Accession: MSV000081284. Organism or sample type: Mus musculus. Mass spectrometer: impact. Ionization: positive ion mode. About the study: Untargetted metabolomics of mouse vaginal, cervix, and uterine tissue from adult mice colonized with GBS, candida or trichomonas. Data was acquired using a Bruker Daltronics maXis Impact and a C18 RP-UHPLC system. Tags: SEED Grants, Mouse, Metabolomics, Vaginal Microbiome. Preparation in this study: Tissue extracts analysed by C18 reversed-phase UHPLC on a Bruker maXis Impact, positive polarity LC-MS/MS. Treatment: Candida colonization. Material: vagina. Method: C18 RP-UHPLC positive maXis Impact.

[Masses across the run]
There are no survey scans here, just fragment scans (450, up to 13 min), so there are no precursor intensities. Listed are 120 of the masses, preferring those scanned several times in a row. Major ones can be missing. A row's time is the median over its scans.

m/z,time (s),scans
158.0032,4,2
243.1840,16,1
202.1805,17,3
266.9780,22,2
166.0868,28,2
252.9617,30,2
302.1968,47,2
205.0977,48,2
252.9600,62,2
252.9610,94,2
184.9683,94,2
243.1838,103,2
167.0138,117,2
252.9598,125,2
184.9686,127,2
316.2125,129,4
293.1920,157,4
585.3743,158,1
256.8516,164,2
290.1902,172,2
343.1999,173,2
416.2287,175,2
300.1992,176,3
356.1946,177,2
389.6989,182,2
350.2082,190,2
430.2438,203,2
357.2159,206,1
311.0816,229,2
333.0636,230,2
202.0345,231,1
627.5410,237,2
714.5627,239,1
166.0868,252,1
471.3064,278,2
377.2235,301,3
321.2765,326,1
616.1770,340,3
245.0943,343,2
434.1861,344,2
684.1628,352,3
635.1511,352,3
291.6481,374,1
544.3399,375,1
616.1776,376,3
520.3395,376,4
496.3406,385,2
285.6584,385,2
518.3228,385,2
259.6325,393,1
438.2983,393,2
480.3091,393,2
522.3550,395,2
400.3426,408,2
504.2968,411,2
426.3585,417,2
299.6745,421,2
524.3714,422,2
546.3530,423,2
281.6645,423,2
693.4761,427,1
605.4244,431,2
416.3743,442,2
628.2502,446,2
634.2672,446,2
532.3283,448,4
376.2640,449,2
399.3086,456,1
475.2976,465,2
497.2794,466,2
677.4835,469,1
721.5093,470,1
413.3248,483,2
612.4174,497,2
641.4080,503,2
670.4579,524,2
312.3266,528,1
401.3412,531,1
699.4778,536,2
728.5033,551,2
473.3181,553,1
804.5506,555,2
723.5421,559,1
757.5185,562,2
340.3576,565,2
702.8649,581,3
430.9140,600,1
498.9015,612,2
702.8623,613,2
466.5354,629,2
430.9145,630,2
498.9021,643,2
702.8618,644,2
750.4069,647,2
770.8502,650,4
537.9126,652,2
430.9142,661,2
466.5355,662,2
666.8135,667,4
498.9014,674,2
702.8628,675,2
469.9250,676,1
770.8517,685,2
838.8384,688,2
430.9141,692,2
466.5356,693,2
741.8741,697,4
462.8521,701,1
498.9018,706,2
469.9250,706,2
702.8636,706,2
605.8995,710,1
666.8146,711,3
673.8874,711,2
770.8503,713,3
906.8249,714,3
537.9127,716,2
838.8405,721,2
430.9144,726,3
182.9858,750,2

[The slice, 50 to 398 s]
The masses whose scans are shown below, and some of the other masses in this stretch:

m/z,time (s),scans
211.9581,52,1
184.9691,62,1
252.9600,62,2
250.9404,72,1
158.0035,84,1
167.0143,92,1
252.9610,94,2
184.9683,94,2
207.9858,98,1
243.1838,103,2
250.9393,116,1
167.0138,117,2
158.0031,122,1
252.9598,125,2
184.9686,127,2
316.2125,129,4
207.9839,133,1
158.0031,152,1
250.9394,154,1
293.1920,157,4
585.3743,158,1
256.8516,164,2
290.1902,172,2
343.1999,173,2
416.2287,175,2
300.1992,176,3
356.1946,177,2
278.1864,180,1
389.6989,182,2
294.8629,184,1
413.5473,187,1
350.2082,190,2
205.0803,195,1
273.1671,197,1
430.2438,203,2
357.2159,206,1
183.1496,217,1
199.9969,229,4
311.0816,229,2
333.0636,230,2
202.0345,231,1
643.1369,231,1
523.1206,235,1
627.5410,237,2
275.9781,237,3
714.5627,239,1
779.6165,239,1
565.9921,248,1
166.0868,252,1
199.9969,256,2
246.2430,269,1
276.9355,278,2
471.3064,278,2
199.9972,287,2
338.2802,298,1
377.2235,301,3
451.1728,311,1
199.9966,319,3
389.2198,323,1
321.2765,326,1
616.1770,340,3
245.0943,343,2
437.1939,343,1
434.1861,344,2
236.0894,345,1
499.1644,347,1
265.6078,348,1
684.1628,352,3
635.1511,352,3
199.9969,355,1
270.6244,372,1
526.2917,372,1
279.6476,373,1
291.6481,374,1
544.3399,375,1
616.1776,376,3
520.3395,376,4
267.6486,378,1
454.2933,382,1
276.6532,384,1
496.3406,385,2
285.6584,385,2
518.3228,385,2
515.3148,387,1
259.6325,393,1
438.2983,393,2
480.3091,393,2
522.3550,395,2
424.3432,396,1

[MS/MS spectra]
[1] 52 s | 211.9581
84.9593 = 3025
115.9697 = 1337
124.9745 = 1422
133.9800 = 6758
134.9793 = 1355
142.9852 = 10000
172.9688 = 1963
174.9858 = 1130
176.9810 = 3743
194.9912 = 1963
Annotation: Reads as inorganic or metal-containing ion. Estimated probability 0.65.

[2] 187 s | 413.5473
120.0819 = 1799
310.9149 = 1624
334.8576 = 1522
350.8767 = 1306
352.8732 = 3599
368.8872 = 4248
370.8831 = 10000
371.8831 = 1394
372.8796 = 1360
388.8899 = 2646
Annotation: Reads as inorganic or metal-containing ion. Estimated probability 0.80.

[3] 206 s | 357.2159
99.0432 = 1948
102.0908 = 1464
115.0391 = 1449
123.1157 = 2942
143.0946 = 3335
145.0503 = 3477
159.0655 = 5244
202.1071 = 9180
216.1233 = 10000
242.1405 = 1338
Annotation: Likely magnesium adduct ion: MgC17H34N2O2Cl+. Estimated probability 0.51.

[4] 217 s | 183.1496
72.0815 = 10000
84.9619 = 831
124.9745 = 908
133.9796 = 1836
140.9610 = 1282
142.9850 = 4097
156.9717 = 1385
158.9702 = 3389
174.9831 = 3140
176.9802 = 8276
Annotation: Tentative composition C10H19N2O+. Much of the strong signal is not assigned to this ion.

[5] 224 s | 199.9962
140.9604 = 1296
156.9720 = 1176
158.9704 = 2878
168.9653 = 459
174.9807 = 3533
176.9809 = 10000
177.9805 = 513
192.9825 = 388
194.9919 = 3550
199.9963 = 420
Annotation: Reads as inorganic or metal-containing ion. Estimated probability 0.80.

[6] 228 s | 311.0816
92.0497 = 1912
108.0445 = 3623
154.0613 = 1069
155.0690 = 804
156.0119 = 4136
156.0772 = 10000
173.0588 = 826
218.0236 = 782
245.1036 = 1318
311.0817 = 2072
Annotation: [M+H]+ of C12H14N4O4S, probably Sulfadimethoxine, COc1cc(NS(=O)(=O)c2ccc(N)cc2)nc(OC)n1. Estimated probability 0.79. Likely class: Benzene and substituted derivatives.
Annotated peaks: m/z 92.0497 C6H6N+ (piece *c1ccc(N)cc1); m/z 108.0445 C6H6NO+; m/z 154.0613 C6H8N3O2+ (piece *Nc1cc(OC)nc(OC)n1); m/z 156.0119 C6H6NO2S+ (piece *S(=O)(=O)c1ccc(N)cc1); m/z 156.0772 C6H10N3O2+ (piece *Nc1cc(OC)nc(OC)n1); m/z 218.0236 C6H8N3O4S+ (piece *S(=O)(=O)Nc1cc(OC)nc(OC)n1); m/z 245.1036 C12H13N4O2+ (loss of H2O2S); m/z 311.0817 C12H15N4O4S+ precursor
Possible structures for C12H14N4O4S [M+H]+ (probability): Sulfadimethoxine, COc1cc(NS(=O)(=O)c2ccc(N)cc2)nc(OC)n1, p=79%; sulphamoprine, COc1cc(OC)nc(NS(=O)(=O)c2ccc(N)cc2)n1, p=9%; Sulfadoxine, COc1ncnc(NS(=O)(=O)c2ccc(N)cc2)c1OC, p=5%; not listed, p=7%

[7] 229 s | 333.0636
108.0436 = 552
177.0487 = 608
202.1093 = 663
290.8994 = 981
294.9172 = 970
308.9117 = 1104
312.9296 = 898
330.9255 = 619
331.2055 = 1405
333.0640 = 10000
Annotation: Appears at about the same time as scan 6, and together they fit one molecule, C12H14N4O4S, as [M+H]+ there and [M+Na]+ here. The ion is then C12H14N4NaO4S+.

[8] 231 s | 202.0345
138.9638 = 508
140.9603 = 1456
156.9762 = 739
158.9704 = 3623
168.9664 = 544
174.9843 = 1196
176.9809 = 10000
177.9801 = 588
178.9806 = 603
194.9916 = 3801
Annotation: Reads as inorganic or metal-containing ion. Estimated probability 0.80.

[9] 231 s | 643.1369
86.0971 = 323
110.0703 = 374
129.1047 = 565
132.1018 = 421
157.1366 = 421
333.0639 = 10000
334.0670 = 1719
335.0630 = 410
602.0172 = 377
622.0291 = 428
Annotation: Elutes with scan 6, and together they fit one molecule, C12H14N4O4S, as [M+H]+ there and [2M+Na]+ here. The ion is then C24H28N8NaO8S2+.
Annotated peaks: m/z 132.1018 C6H14NO2+

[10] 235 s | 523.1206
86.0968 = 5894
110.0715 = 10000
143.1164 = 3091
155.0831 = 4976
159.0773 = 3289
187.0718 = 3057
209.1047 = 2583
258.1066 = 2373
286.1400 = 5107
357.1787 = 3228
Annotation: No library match. Formula: undetermined. Low-mass fragments fit 110.0715 C5H8N3+, 86.0968 C5H12N+. Possible markers: 110.0715 (histidine immonium), 86.0968 (leucine or isoleucine immonium).

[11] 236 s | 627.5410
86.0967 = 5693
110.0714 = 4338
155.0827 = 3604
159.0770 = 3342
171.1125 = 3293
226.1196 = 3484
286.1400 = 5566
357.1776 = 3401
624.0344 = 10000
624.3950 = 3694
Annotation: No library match. Formula: undetermined. Low-mass fragments fit 159.0770 C6H11N2O3+, 110.0714 C5H8N3+, 86.0967 C5H12N+. Possible markers: 110.0714 (histidine immonium), 86.0967 (leucine or isoleucine immonium).

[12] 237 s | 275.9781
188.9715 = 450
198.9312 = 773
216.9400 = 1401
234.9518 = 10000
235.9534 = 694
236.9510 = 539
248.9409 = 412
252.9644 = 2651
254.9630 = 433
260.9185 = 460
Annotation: Reads as inorganic or metal-containing ion. Estimated probability 0.80.

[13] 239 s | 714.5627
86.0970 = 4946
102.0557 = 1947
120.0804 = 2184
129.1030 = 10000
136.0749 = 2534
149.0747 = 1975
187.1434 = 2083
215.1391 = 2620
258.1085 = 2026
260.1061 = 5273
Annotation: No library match. Formula: undetermined. Low-mass fragments fit 129.1030 C6H13N2O+, 120.0804 C8H10N+, 102.0557 C4H8NO2+, 86.0970 C5H12N+. Possible markers: 120.0804 (phenylalanine immonium), 86.0970 (leucine or isoleucine immonium).

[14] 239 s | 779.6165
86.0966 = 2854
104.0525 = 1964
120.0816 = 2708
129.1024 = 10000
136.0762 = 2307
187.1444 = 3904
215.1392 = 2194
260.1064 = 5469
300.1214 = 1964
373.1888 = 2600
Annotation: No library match. Formula: undetermined. Low-mass fragments fit 136.0762 C8H10NO+, 129.1024 C6H13N2O+, 120.0816 C8H10N+, 86.0966 C5H12N+. Possible markers: 136.0762 (tyrosine immonium), 120.0816 (phenylalanine immonium), 86.0966 (leucine or isoleucine immonium).

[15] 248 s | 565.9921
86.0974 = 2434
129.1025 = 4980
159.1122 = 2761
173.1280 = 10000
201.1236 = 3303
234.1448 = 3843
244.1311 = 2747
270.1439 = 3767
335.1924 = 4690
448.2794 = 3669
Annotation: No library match. Formula: undetermined. Low-mass fragments fit 129.1025 C6H13N2O+.

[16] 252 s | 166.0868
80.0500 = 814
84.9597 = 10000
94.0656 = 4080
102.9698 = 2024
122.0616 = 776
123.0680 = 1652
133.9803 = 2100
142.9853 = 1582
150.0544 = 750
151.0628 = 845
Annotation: C9H12NO2+; most likely C9H11NO2 as [M+H]+. No structure assigned. Much of the strong signal is not assigned to this ion.

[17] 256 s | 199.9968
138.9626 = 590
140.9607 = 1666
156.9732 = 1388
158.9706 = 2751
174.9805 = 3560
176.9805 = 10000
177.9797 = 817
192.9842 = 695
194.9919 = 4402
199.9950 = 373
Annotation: Reads as inorganic or metal-containing ion. Estimated probability 0.80.

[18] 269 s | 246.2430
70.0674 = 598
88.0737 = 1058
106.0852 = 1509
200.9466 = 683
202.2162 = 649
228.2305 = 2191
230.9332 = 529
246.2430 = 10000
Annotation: C14H32NO2+; most likely C14H31NO2 as [M+H]+. No structure assigned.

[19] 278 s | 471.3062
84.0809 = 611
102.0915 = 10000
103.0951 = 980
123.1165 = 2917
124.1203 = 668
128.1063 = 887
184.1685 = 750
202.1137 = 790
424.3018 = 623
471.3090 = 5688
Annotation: Tentative composition C24H43N2O7+. This scan alone may not settle the call. Estimated probability 0.70.
Annotated peaks: m/z 84.0809 C5H10N+; m/z 102.0915 C5H12NO+; m/z 123.1165 C9H15+; m/z 128.1063 C7H14NO+; m/z 471.3090 C24H43N2O7+ precursor

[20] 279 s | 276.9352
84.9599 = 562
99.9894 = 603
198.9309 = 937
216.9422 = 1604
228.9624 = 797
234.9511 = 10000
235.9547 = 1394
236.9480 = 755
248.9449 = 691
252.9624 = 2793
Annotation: Reads as inorganic or metal-containing ion. Estimated probability 0.80.

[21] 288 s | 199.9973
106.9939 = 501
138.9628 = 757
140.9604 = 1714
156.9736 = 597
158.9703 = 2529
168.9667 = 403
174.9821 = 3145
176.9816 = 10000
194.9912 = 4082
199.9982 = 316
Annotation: Reads as inorganic or metal-containing ion. Estimated probability 0.80.

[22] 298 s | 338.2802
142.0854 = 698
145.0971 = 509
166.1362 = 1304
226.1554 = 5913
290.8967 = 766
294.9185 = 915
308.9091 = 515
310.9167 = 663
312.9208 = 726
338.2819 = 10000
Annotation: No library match. Ranked ion formulas (unconfirmed): C19H36N3O2+, score 0.19. Low-mass fragments fit 145.0971 C6H13N2O2+.

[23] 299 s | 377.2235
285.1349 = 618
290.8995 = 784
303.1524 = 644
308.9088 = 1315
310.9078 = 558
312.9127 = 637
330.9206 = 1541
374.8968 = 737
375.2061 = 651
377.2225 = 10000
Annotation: Tentative composition C24H29N2O2+. This scan alone may not settle the call.

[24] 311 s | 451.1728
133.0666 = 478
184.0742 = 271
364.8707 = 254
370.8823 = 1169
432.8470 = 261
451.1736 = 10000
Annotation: Ion formula C24H28NaO7+; adduct and structure open. This ion alone may not settle the call.

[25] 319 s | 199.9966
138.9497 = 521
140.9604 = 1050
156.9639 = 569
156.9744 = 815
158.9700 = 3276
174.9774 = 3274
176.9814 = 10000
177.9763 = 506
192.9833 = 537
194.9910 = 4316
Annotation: Reads as inorganic or metal-containing ion. Estimated probability 0.80.

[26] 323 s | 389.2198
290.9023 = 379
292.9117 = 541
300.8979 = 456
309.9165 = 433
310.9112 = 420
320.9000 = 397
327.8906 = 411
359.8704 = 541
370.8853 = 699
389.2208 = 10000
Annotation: Tentative composition C23H30N2NaO2+. This scan alone may not settle the call.

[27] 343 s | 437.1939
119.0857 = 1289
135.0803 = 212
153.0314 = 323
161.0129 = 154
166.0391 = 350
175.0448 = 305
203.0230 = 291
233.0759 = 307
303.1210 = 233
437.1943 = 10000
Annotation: [M+Na]+ of C24H30O6; a weak lead is Dimethyldibenzylidene sorbitol, Cc1ccc(C2OC3COC(c4ccc(C)c(C)c4)OC3C(C(O)CO)O2)cc1C or something close to it. Estimated probability 0.55.
Annotated peaks: m/z 119.0857 C9H11+; m/z 135.0803 C9H11O+; m/z 153.0314 C9H6NaO+; m/z 166.0391 C10H7NaO+•; m/z 303.1210 C15H20NaO5+; m/z 437.1943 C24H30NaO6+ precursor
Possible structures for C24H30O6 [M+Na]+ (probability): Dimethyldibenzylidene sorbitol, Cc1ccc(C2OC3COC(c4ccc(C)c(C)c4)OC3C(C(O)CO)O2)cc1C, p=19%; Cc1ccc(C2OCC(C3OC(c4ccc(C)c(C)c4)OC3C(O)CO)O2)cc1C, p=6%; Cc1ccc(C2OC3COC(c4ccc(C)cc4C)OC3C(C(O)CO)O2)c(C)c1, p=5%; Cc1cc(C)cc(C2OC3COC(c4cc(C)cc(C)c4)OC3C(C(O)CO)O2)c1, p=5%; CCc1ccc(C2OC3COC(c4ccc(CC)cc4)OC3C(C(O)CO)O2)cc1, p=5%; not listed, p=60%

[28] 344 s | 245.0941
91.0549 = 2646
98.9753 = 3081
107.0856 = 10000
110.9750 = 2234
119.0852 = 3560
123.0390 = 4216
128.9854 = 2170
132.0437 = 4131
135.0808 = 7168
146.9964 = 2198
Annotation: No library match. Formula: undetermined. Low-mass fragments fit 135.0808 C9H11O+, 119.0852 C9H11+, 107.0856 C8H11+, 91.0549 C7H7+. Possible markers: 91.0549 (benzyl or tropylium).

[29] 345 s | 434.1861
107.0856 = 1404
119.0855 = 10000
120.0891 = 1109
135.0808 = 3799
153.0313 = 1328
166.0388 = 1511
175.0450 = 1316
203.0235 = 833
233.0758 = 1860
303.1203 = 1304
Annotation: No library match. Formula: undetermined. Low-mass fragments fit 135.0808 C9H11O+, 119.0855 C9H11+, 107.0856 C8H11+.

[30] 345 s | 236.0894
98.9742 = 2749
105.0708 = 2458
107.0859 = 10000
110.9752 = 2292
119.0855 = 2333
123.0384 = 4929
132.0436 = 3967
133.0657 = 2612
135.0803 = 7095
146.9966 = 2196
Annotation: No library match. Formula: undetermined. Low-mass fragments fit 135.0803 C9H11O+, 107.0859 C8H11+.

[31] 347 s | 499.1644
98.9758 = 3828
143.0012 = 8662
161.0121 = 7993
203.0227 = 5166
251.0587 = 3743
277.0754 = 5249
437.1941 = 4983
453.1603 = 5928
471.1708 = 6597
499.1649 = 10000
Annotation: Reads as metal adduct ion. Estimated probability 0.78.

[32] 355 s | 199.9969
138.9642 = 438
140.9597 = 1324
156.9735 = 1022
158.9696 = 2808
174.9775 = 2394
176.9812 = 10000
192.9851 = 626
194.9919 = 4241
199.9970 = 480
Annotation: Reads as inorganic or metal-containing ion. Estimated probability 0.80.

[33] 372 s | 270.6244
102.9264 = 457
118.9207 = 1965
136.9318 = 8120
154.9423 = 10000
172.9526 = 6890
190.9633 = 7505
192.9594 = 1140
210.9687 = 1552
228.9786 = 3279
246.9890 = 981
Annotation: Reads as inorganic or metal-containing ion. Estimated probability 0.80.

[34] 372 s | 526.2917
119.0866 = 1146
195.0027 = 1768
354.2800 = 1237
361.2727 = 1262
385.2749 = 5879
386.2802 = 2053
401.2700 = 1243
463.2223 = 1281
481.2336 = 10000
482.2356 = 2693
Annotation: Ion formula C27H45NO7P+; adduct and structure open. This scan alone may not settle the call. Estimated probability 0.92.
Annotated peaks: m/z 119.0866 C9H11+; m/z 354.2800 C24H36NO+; m/z 361.2727 C23H37O3+; m/z 385.2749 C25H37O3+; m/z 401.2700 C25H37O4+; m/z 481.2336 C25H38O7P+ (loss of C2H7N)

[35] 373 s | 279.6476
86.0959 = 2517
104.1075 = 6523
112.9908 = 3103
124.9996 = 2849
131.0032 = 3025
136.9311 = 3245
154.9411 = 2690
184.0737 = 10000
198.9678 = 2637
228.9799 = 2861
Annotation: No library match. Formula: undetermined.

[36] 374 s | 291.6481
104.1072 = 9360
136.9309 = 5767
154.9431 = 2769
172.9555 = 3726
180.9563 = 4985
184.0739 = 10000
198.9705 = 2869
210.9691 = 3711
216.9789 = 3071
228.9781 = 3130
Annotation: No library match. Formula: undetermined.

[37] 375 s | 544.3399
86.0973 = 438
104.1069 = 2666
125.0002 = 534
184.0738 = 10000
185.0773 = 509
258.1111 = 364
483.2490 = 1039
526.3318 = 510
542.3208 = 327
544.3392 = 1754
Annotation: Probably LPC 20:4, C28H50NO7P, as [M+H]+. Estimated probability 0.88.
Annotated peaks: m/z 86.0973 C5H12N+; m/z 104.1069 C5H14NO+; m/z 125.0002 C2H6O4P+; m/z 184.0738 C5H15NO4P+; m/z 526.3318 C28H49NO6P+ (loss of H2O); m/z 544.3392 C28H51NO7P+ precursor

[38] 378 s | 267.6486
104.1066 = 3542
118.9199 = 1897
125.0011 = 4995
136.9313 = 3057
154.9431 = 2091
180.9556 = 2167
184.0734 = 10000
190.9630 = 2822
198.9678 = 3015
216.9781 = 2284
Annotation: Reads as inorganic or metal-containing ion. This scan alone may not settle the call. Estimated probability 0.51.

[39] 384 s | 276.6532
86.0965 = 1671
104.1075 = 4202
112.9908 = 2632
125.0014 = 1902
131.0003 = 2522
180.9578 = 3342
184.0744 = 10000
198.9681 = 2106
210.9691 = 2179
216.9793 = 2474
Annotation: Reads as inorganic or metal-containing ion. This scan alone may not settle the call. Estimated probability 0.56.

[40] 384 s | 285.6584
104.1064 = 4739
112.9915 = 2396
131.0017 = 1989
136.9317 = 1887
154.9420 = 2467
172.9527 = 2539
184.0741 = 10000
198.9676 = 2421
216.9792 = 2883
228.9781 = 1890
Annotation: Reads as inorganic or metal-containing ion. This scan alone may not settle the call. Estimated probability 0.78.

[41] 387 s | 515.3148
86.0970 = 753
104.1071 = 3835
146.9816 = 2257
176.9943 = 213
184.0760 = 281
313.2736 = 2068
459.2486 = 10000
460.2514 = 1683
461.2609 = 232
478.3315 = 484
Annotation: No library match. Formula: undetermined. Low-mass fragments fit 104.1071 C5H14NO+, 86.0970 C5H12N+. Possible markers: 104.1071 (choline).

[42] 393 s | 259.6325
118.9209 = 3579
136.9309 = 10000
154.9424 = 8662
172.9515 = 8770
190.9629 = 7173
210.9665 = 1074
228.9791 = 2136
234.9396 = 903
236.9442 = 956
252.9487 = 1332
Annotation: Reads as inorganic or metal-containing ion. Estimated probability 0.80.

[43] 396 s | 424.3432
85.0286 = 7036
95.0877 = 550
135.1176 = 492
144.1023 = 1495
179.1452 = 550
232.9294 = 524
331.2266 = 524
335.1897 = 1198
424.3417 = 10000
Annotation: Ion formula C25H46NO4+; adduct and structure open. Estimated probability 1.00. Likely class: Fatty Acyls.
Annotated peaks: m/z 85.0286 C4H5O2+; m/z 135.1176 C10H15+; m/z 144.1023 C7H14NO2+; m/z 424.3417 C25H46NO4+ precursor

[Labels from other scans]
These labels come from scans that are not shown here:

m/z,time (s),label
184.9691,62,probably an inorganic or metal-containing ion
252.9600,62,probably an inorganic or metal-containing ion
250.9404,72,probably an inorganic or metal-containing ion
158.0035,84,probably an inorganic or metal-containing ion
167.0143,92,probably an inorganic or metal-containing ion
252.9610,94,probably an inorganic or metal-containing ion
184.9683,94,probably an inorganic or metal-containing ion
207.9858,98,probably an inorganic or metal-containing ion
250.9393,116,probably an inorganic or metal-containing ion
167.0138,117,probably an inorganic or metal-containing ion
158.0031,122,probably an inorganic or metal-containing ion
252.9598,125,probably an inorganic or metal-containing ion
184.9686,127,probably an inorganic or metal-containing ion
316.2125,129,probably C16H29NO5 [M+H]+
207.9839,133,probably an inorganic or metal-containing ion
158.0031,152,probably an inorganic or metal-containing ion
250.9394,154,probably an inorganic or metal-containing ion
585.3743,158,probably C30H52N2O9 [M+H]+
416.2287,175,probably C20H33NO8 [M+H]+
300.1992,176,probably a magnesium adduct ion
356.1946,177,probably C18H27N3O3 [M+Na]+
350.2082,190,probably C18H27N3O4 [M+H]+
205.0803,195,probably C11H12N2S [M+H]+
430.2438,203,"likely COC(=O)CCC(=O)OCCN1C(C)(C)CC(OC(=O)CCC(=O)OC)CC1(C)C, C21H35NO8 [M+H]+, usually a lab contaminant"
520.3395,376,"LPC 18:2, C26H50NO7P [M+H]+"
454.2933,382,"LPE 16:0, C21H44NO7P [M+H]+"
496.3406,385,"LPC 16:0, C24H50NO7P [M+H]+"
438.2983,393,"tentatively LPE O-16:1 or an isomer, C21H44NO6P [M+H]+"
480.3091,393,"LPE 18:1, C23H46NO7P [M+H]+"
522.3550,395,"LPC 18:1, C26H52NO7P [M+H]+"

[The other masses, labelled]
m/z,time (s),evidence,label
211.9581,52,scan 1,probably an inorganic or metal-containing ion
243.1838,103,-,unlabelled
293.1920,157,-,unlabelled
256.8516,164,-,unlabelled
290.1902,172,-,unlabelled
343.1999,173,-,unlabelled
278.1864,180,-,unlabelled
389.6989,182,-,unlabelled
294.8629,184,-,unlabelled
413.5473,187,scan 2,probably an inorganic or metal-containing ion
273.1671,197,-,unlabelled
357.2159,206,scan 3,probably a magnesium adduct ion
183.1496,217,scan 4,tentatively C10H19N2O+ (the spectrum may be mixed)
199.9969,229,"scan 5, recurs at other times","probably an inorganic or metal-containing ion (perhaps background, or a peak's tail)"
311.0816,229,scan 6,"likely Sulfadimethoxine, C12H14N4O4S [M+H]+, often an added standard"
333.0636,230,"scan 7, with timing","probably [M+Na]+ of the molecule that gives 311.0816 (likely Sulfadimethoxine), often an added standard"
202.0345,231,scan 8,probably an inorganic or metal-containing ion
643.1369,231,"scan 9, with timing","probably [2M+Na]+ of the molecule that gives 311.0816 (likely Sulfadimethoxine), often an added standard"
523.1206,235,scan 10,unlabelled
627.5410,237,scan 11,unlabelled
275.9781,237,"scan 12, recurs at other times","probably an inorganic or metal-containing ion (perhaps background, or a peak's tail)"
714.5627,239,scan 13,unlabelled
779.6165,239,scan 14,unlabelled
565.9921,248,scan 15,unlabelled
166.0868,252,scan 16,probably C9H11NO2 [M+H]+ (the spectrum may be mixed)
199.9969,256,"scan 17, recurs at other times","probably an inorganic or metal-containing ion (perhaps background, or a peak's tail)"
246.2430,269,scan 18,probably C14H31NO2 [M+H]+
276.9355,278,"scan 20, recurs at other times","probably an inorganic or metal-containing ion (perhaps background, or a peak's tail)"
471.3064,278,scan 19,tentatively C24H43N2O7+
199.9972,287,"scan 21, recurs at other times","probably an inorganic or metal-containing ion (perhaps background, or a peak's tail)"
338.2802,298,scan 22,unlabelled
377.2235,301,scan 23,tentatively C24H29N2O2+
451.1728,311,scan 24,probably C24H28NaO7+
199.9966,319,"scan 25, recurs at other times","probably an inorganic or metal-containing ion (perhaps background, or a peak's tail)"
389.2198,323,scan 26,tentatively C23H30N2NaO2+
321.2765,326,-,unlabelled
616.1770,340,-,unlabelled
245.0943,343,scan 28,unlabelled
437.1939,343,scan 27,"tentatively Dimethyldibenzylidene sorbitol or an isomer, C24H30O6 [M+Na]+"
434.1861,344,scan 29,unlabelled
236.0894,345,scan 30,unlabelled
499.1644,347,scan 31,probably a metal adduct ion
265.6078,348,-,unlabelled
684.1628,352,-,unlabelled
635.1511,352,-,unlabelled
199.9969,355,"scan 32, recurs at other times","probably an inorganic or metal-containing ion (perhaps background, or a peak's tail)"
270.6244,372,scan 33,probably an inorganic or metal-containing ion
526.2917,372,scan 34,probably C27H45NO7P+
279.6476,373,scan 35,unlabelled
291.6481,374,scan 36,unlabelled
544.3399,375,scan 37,"likely LPC 20:4, C28H50NO7P [M+H]+"
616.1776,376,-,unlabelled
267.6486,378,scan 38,probably an inorganic or metal-containing ion
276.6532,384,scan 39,probably an inorganic or metal-containing ion
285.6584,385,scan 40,probably an inorganic or metal-containing ion
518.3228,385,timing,probably [M+Na]+ of the molecule that gives 496.3406 (LPC 16:0)
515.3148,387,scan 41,unlabelled
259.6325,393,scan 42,probably an inorganic or metal-containing ion
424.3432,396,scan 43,C25H46NO4+

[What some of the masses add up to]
- At 229 s, 3 masses probably come from one molecule, likely Sulfadimethoxine (C12H14N4O4S), often an added standard: 311.0816 [M+H]+, 333.0636 [M+Na]+ and 643.1369 [2M+Na]+.
- At 385 s, 2 masses probably come from one molecule, LPC 16:0 (C24H50NO7P): 496.3406 [M+H]+ and 518.3228 [M+Na]+.